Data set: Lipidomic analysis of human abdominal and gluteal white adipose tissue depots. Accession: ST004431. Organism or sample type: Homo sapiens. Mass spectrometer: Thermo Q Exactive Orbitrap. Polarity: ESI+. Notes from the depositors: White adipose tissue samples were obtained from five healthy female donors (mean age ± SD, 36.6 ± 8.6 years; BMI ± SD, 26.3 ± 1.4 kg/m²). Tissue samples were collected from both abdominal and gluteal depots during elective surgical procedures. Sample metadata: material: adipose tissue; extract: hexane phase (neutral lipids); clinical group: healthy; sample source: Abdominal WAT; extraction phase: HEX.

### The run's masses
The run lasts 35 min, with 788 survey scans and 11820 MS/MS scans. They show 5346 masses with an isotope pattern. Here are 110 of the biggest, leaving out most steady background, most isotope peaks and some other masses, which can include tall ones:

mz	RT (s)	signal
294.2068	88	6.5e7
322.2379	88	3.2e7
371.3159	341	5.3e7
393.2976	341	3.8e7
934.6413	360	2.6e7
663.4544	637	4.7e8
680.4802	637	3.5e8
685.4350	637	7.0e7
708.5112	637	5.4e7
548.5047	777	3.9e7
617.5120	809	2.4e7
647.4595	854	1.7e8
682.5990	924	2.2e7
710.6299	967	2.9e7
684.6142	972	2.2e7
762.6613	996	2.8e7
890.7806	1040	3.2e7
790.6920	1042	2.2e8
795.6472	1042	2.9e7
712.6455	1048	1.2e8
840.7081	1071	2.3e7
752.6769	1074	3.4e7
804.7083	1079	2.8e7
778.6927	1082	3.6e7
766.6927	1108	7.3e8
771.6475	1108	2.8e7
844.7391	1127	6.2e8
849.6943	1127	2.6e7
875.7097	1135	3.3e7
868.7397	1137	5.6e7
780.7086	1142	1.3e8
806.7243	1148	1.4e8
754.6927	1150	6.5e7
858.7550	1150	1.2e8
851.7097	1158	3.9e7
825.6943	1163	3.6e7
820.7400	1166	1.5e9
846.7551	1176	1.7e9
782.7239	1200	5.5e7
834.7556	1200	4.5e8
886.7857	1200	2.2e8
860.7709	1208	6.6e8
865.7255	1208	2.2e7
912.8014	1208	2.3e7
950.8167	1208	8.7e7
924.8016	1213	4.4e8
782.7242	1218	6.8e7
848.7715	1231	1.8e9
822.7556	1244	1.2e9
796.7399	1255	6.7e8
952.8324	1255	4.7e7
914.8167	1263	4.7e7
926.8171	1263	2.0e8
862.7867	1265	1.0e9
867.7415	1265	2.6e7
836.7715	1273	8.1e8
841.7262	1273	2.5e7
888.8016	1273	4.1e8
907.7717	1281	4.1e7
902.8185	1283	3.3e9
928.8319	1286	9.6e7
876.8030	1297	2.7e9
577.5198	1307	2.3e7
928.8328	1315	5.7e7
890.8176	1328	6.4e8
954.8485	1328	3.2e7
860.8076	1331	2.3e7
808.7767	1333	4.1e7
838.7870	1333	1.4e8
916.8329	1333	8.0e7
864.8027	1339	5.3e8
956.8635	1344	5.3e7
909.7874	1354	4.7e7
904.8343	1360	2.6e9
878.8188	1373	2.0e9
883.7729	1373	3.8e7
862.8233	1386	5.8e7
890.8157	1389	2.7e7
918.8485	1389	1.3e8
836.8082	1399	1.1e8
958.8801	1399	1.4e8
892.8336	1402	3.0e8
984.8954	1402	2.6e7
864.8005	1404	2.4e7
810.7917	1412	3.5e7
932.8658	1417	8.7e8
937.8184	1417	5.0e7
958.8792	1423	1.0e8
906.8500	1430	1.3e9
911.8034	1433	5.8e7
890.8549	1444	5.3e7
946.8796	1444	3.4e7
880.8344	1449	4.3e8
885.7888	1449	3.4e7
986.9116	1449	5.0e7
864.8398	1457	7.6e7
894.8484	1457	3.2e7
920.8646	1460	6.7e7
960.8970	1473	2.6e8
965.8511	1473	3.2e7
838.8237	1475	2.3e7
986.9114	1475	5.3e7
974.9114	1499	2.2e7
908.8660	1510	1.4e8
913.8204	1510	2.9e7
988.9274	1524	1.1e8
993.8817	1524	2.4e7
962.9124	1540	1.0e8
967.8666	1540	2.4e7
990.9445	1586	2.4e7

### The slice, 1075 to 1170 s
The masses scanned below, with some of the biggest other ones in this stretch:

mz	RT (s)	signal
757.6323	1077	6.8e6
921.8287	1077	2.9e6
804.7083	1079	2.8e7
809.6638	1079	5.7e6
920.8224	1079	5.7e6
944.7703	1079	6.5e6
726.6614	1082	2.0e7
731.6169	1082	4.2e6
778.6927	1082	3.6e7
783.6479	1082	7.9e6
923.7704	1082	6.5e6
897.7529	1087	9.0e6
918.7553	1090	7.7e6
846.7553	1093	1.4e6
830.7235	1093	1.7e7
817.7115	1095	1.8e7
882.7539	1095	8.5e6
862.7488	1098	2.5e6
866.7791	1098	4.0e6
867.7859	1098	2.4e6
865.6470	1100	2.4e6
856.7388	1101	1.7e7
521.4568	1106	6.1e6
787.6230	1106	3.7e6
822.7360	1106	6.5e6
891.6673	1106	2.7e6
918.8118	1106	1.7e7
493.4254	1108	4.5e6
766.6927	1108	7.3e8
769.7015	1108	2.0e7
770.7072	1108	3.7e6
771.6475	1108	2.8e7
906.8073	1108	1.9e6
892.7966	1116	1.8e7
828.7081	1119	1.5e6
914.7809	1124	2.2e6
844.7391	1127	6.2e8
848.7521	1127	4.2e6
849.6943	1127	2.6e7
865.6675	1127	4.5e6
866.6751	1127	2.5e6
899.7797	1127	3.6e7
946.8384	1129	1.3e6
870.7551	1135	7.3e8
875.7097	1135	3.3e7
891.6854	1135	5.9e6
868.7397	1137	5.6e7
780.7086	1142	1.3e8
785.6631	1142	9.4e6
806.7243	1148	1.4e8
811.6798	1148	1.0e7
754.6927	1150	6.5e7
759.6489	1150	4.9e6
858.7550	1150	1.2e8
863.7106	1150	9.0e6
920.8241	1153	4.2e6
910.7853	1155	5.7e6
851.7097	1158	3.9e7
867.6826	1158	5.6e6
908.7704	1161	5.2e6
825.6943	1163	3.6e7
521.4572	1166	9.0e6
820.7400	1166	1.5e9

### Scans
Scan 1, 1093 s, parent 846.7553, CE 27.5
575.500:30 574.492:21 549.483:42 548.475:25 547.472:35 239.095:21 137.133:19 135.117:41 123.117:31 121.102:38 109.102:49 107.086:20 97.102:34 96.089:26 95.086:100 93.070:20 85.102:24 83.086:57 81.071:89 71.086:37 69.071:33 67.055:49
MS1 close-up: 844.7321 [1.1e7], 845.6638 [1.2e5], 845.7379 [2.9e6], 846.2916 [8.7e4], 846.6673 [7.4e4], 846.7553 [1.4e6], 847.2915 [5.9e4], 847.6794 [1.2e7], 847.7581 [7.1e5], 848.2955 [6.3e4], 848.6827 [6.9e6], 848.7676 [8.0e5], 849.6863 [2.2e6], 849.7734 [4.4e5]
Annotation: Ion C53H100NO6+, likely [M+NH4]+ of C53H96O6; structure open. (p = 0.94) Class: Glycerolipids.

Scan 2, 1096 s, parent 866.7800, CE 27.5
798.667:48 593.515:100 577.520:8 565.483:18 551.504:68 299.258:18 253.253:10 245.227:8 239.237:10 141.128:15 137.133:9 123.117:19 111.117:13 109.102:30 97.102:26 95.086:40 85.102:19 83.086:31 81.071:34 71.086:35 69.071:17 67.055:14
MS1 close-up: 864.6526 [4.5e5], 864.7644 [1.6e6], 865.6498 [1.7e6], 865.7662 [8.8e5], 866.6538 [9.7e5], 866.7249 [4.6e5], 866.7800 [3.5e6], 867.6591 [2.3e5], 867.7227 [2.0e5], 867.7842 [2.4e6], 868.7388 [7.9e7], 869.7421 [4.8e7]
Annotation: Tentative composition C53H104NO7+.

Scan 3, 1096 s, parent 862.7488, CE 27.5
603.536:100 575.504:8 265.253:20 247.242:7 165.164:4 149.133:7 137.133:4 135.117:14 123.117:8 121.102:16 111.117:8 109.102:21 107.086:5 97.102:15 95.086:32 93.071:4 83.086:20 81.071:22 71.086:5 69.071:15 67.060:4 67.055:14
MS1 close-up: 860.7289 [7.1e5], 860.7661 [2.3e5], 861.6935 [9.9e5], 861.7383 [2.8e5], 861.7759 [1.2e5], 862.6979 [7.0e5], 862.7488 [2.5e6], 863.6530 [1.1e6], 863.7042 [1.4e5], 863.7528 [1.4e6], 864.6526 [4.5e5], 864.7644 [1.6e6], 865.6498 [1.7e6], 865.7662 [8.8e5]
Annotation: Tentative composition C53H100NO7+. This ion alone may not settle the call. (p = 0.50)

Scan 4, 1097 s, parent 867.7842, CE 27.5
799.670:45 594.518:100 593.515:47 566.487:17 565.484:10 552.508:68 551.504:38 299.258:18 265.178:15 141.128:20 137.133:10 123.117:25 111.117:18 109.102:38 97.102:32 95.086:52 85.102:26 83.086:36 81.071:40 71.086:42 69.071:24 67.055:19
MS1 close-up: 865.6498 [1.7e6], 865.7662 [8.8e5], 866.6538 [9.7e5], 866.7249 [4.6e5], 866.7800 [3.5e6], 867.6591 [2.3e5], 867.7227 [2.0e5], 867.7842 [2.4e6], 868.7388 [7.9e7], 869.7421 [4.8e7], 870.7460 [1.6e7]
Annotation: Tentative composition C53H104NO7+. (p = 0.86) Class: Glycerolipids. The selected precursor is its M+1 isotope peak.

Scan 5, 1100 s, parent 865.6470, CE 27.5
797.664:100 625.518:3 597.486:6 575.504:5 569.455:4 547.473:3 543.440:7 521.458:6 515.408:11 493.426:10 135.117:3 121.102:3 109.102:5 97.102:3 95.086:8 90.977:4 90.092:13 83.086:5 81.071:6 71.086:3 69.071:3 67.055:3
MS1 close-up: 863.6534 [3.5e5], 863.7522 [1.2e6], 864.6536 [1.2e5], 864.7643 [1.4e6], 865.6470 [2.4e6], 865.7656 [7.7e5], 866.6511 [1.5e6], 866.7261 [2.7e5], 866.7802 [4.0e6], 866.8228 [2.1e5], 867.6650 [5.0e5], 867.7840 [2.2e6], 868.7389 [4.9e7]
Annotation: Fragments with one fitting formula: 95.086 C7H11+, 90.092 C4H12NO+, 81.071 C6H9+. Formula: undetermined. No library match.

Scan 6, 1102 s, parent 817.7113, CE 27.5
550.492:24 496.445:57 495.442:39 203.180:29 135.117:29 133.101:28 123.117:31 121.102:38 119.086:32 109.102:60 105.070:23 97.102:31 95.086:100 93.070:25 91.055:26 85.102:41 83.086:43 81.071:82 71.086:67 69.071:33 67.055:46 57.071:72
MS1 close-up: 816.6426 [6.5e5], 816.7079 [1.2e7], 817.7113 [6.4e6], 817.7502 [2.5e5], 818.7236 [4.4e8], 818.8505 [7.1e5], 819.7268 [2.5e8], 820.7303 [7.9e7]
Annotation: Tentative composition C51H94NO6+.

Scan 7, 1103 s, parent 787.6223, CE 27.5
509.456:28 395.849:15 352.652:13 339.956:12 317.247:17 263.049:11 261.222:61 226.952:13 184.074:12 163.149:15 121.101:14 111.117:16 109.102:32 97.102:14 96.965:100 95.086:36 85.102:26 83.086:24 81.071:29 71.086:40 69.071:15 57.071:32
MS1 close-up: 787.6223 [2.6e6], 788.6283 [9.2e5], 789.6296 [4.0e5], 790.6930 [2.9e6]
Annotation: Ion formula C47H88KO6+; adduct and structure open. (p = 0.98) Class: Glycerolipids. This ion alone may not settle the call.

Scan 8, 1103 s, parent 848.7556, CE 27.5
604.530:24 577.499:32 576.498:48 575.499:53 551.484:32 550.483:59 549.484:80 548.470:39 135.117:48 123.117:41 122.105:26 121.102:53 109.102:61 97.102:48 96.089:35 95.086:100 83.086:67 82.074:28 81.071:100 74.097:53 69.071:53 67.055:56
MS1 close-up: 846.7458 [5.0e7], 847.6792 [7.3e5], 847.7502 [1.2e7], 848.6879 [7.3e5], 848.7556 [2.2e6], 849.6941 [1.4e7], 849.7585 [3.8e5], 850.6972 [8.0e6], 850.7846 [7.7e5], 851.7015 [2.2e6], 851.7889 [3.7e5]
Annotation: Tentative composition C53H100NO6+. The selected precursor is its M+2 isotope peak. (p = 0.59)

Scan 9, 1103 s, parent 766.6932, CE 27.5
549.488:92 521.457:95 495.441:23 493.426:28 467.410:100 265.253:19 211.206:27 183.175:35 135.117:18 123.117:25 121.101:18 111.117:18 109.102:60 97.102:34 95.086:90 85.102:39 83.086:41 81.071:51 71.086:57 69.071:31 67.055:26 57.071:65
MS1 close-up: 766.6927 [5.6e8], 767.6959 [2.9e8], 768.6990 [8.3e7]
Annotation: Appears at about the same time as scan 7, and together they fit one molecule, C47H88O6, as [M+K]+ there and [M+NH4]+ here. [M+NH4]+ of TG 44:1, C47H88O6 (rule-based lipid annotation).

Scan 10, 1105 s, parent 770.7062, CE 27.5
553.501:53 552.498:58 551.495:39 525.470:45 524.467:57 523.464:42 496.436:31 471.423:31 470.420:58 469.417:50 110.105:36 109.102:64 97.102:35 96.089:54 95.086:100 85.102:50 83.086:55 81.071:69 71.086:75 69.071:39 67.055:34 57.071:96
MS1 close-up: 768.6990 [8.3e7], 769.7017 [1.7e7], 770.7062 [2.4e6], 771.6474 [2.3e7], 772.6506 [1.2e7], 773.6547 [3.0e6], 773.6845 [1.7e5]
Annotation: Fragments with one fitting formula: 109.102 C8H13+, 95.086 C7H11+, 83.086 C6H11+, 81.071 C6H9+, 71.086 C5H11+. Formula: undetermined. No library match.

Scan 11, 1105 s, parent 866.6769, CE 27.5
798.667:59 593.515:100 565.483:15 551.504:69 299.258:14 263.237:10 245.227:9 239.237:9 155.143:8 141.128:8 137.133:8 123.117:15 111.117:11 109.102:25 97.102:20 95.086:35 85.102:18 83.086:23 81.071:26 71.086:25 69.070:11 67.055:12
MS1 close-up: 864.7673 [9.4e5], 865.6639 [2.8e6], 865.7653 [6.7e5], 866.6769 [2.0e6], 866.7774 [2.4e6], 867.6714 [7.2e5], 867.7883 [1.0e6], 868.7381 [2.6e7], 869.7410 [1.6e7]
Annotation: Fragments with one fitting formula: 109.102 C8H13+, 95.086 C7H11+, 83.086 C6H11+, 81.071 C6H9+, 71.086 C5H11+. Formula: undetermined. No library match. The spectrum may be mixed.

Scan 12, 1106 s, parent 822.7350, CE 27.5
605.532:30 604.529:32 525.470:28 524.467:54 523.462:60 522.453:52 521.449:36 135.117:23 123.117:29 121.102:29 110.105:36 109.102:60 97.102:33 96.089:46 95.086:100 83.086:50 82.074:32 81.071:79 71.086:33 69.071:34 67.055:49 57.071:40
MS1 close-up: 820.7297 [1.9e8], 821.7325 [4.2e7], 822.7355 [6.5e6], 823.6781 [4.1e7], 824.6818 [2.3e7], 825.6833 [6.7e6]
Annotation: Fragments with one fitting formula: 109.102 C8H13+, 95.086 C7H11+, 83.086 C6H11+, 81.071 C6H9+, 67.055 C5H7+. Formula: undetermined. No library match.

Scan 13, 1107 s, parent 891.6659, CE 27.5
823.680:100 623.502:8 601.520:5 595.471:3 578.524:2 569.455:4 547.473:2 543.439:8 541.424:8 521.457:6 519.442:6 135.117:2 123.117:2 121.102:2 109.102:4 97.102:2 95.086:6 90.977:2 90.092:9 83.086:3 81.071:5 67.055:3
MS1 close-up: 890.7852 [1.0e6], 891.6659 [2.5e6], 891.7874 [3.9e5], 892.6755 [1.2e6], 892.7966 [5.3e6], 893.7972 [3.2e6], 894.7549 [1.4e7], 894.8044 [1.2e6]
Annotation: Fragments with one fitting formula: 95.086 C7H11+, 90.092 C4H12NO+. Formula: undetermined. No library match.

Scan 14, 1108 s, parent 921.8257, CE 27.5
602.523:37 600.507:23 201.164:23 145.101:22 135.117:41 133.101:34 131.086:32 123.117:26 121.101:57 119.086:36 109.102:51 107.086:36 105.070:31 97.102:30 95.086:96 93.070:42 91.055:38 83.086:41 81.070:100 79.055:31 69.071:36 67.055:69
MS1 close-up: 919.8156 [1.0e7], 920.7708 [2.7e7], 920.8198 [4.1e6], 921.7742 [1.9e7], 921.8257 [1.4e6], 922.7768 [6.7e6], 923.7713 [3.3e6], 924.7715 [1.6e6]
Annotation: Tentative composition C61H109O5+. The spectrum may be mixed.

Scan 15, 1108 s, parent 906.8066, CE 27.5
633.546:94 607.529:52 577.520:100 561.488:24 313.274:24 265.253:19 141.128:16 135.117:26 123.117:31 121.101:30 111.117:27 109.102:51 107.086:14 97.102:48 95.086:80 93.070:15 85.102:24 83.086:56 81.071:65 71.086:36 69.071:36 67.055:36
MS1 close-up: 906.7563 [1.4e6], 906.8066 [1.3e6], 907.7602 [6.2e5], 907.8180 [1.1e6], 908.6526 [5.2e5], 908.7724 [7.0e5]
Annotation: Tentative composition C56H106NO7+. The spectrum may be mixed.

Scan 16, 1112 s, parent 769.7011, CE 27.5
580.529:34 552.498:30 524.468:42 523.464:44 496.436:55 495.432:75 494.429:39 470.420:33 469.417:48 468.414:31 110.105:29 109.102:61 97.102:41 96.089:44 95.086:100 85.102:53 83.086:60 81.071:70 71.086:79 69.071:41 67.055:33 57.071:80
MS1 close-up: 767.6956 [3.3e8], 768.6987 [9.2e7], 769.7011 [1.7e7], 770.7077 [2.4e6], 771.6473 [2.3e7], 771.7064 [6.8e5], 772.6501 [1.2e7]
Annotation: Tentative composition C46H93N2O6+. This ion alone may not settle the call. (p = 0.81)

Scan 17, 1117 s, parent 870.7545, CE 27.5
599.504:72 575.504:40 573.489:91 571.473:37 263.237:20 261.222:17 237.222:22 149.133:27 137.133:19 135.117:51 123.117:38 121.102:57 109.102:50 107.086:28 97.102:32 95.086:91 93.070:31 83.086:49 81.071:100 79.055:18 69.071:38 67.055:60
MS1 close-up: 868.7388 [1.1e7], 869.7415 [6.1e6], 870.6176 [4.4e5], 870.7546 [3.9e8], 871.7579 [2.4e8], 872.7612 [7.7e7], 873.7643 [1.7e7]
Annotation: Level 3: TG 52:5 | C55H96O6 | [M+NH4]+.

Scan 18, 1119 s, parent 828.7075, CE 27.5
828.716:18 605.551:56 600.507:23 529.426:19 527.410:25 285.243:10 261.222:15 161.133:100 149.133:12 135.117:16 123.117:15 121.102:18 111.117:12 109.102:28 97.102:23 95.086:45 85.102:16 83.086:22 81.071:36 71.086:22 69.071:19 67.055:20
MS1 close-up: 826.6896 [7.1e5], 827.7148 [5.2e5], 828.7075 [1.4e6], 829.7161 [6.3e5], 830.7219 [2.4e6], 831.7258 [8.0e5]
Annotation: Ion formula C50H95NNaO6+; adduct and structure open. This ion alone may not settle the call. (p = 0.94)

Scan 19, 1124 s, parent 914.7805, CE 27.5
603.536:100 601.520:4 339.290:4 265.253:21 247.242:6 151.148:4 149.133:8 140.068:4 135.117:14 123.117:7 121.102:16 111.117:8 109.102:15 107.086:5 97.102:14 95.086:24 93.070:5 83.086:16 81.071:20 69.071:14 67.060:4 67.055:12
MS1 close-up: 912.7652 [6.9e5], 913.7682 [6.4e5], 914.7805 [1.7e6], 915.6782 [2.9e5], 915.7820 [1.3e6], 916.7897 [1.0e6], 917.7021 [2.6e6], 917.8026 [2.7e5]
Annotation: Ion formula C55H105NNaO7+; adduct and structure open. This ion alone may not settle the call. (p = 0.92)

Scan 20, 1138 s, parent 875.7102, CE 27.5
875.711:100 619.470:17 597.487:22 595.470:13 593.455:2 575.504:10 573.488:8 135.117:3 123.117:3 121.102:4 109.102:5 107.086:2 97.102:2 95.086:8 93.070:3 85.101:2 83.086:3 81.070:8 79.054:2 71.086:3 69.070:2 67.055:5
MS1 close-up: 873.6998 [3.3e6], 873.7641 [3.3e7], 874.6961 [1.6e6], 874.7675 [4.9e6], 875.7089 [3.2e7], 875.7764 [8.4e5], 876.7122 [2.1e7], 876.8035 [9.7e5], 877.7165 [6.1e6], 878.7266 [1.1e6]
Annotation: This mass peaks at the same time as that of scan 17, and the two masses fit one molecule, C55H96O6, as [M+NH4]+ there and [M+Na]+ here. So this ion is probably C55H96NaO6+.

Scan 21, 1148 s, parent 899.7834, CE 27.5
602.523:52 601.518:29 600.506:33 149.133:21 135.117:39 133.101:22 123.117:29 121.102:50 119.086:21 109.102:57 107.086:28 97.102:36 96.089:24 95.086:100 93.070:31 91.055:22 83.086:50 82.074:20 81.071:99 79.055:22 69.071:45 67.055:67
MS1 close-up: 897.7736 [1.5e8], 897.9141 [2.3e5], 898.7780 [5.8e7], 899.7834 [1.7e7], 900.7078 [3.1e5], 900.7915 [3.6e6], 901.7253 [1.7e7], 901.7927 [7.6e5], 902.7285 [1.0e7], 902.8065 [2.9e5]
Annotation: Ion formula C56H103N2O6+; adduct and structure open. This ion alone may not settle the call. (p = 0.96)

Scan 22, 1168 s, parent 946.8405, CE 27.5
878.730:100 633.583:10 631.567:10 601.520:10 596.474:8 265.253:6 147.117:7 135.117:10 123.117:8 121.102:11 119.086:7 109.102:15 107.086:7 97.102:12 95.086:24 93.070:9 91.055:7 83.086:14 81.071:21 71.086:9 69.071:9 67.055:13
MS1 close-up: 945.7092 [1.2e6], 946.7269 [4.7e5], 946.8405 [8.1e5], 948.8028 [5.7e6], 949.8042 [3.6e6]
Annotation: Fragments with one fitting formula: 109.102 C8H13+, 95.086 C7H11+, 83.086 C6H11+, 81.071 C6H9+, 67.055 C5H7+. Formula: undetermined. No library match.

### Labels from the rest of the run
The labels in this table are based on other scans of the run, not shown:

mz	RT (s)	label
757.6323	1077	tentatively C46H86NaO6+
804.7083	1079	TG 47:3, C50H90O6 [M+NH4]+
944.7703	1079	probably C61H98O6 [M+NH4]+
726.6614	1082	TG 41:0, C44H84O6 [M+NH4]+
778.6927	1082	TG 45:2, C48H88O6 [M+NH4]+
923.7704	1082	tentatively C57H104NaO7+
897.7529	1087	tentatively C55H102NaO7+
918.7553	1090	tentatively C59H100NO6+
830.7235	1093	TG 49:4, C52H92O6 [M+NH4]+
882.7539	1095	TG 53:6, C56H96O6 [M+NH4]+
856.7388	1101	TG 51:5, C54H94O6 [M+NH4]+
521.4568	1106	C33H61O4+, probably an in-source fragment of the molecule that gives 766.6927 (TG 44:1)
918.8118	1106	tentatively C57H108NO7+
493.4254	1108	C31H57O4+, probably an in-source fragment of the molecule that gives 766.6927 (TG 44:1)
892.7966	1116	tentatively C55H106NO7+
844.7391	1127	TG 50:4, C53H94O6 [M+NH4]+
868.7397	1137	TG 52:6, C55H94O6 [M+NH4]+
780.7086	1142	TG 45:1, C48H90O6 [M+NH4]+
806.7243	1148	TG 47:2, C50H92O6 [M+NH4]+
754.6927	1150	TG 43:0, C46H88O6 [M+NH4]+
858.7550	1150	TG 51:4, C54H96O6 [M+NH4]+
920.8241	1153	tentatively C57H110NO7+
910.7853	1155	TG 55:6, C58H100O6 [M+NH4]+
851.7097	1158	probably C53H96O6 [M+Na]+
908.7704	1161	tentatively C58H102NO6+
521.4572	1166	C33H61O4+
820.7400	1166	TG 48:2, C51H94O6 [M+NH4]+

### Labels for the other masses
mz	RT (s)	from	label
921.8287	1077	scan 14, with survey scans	probably an isotope peak of 920.8224, and not the ion that its scan alone suggests
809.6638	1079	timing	probably [M+Na]+ of the molecule that gives 804.7083 (TG 47:3)
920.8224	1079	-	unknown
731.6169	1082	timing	probably [M+Na]+ of the molecule that gives 726.6614 (TG 41:0)
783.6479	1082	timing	probably [M+Na]+ of the molecule that gives 778.6927 (TG 45:2)
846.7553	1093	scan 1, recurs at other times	probably C53H96O6 [M+NH4]+ (perhaps background, or a peak's tail)
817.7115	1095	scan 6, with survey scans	probably an isotope peak of 816.7082
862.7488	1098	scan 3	tentatively C53H100NO7+
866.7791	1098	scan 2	tentatively C53H104NO7+
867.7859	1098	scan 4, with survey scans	probably an isotope peak of 866.7791
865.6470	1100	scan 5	unknown
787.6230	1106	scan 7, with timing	probably [M+K]+ of the molecule that gives 766.6927 (TG 44:1)
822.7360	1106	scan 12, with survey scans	probably an isotope peak of 818.7237
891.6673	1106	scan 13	unknown
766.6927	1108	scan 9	TG 44:1, C47H88O6 [M+NH4]+
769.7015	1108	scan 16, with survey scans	probably an isotope peak of 766.6927, and not the ion that its scan alone suggests
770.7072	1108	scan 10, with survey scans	probably an isotope peak of 766.6927
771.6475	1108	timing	probably [M+Na]+ of the molecule that gives 766.6927 (TG 44:1)
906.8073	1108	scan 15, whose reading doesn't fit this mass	unknown
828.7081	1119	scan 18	probably C50H95NNaO6+
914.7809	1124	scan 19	probably C55H105NNaO7+
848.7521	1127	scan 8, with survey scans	probably an isotope peak of 844.7391
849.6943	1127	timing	probably [M+Na]+ of the molecule that gives 844.7391 (TG 50:4)
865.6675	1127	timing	probably [M+K]+ of the molecule that gives 844.7391 (TG 50:4)
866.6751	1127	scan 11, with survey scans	probably an isotope peak of 865.6675
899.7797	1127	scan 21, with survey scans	probably an isotope peak of 896.7701, and not the ion that its scan alone suggests
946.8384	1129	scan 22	unknown
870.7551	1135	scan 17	TG 52:5, C55H96O6 [M+NH4]+
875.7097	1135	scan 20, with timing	probably [M+Na]+ of the molecule that gives 870.7551 (TG 52:5)
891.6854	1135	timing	probably [M+K]+ of the molecule that gives 870.7551 (TG 52:5)
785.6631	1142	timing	probably [M+Na]+ of the molecule that gives 780.7086 (TG 45:1)
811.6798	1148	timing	probably [M+Na]+ of the molecule that gives 806.7243 (TG 47:2)
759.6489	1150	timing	probably [M+Na]+ of the molecule that gives 754.6927 (TG 43:0)
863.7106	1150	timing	probably [M+Na]+ of the molecule that gives 858.7550 (TG 51:4)
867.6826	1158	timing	probably [M+K]+ of the molecule that gives 851.7097 (C53H96O6)
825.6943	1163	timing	probably [M+Na]+ of the molecule that gives 820.7400 (TG 48:2)

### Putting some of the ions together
- At 1079 s, 2 masses probably come from one molecule, TG 47:3 (C50H90O6): 804.7083 [M+NH4]+ and 809.6638 [M+Na]+.
- At 1082 s, 2 masses probably come from one molecule, TG 45:2 (C48H88O6): 778.6927 [M+NH4]+ and 783.6479 [M+Na]+.
- At 1082 s, 2 masses probably come from one molecule, TG 41:0 (C44H84O6): 726.6614 [M+NH4]+ and 731.6169 [M+Na]+.
- At 1108 s, 5 masses probably come from one molecule, TG 44:1 (C47H88O6): 766.6927 [M+NH4]+, 771.6475 [M+Na]+, 787.6230 [M+K]+, 493.4254 fragment and 521.4568 fragment.
- At 1127 s, 3 masses probably come from one molecule, TG 50:4 (C53H94O6): 844.7391 [M+NH4]+, 849.6943 [M+Na]+ and 865.6675 [M+K]+.
- At 1135 s, 3 masses probably come from one molecule, TG 52:5 (C55H96O6): 870.7551 [M+NH4]+, 875.7097 [M+Na]+ and 891.6854 [M+K]+.
- At 1142 s, 2 masses probably come from one molecule, TG 45:1 (C48H90O6): 780.7086 [M+NH4]+ and 785.6631 [M+Na]+.
- At 1148 s, 2 masses probably come from one molecule, TG 47:2 (C50H92O6): 806.7243 [M+NH4]+ and 811.6798 [M+Na]+.
- At 1150 s, 2 masses probably come from one molecule, TG 51:4 (C54H96O6): 858.7550 [M+NH4]+ and 863.7106 [M+Na]+.
- At 1150 s, 2 masses probably come from one molecule, TG 43:0 (C46H88O6): 754.6927 [M+NH4]+ and 759.6489 [M+Na]+.
- At 1158 s, 2 masses probably come from one molecule, C53H96O6: 851.7097 [M+Na]+ and 867.6826 [M+K]+.
- At 1166 s, 2 masses probably come from one molecule, TG 48:2 (C51H94O6): 820.7400 [M+NH4]+ and 825.6943 [M+Na]+.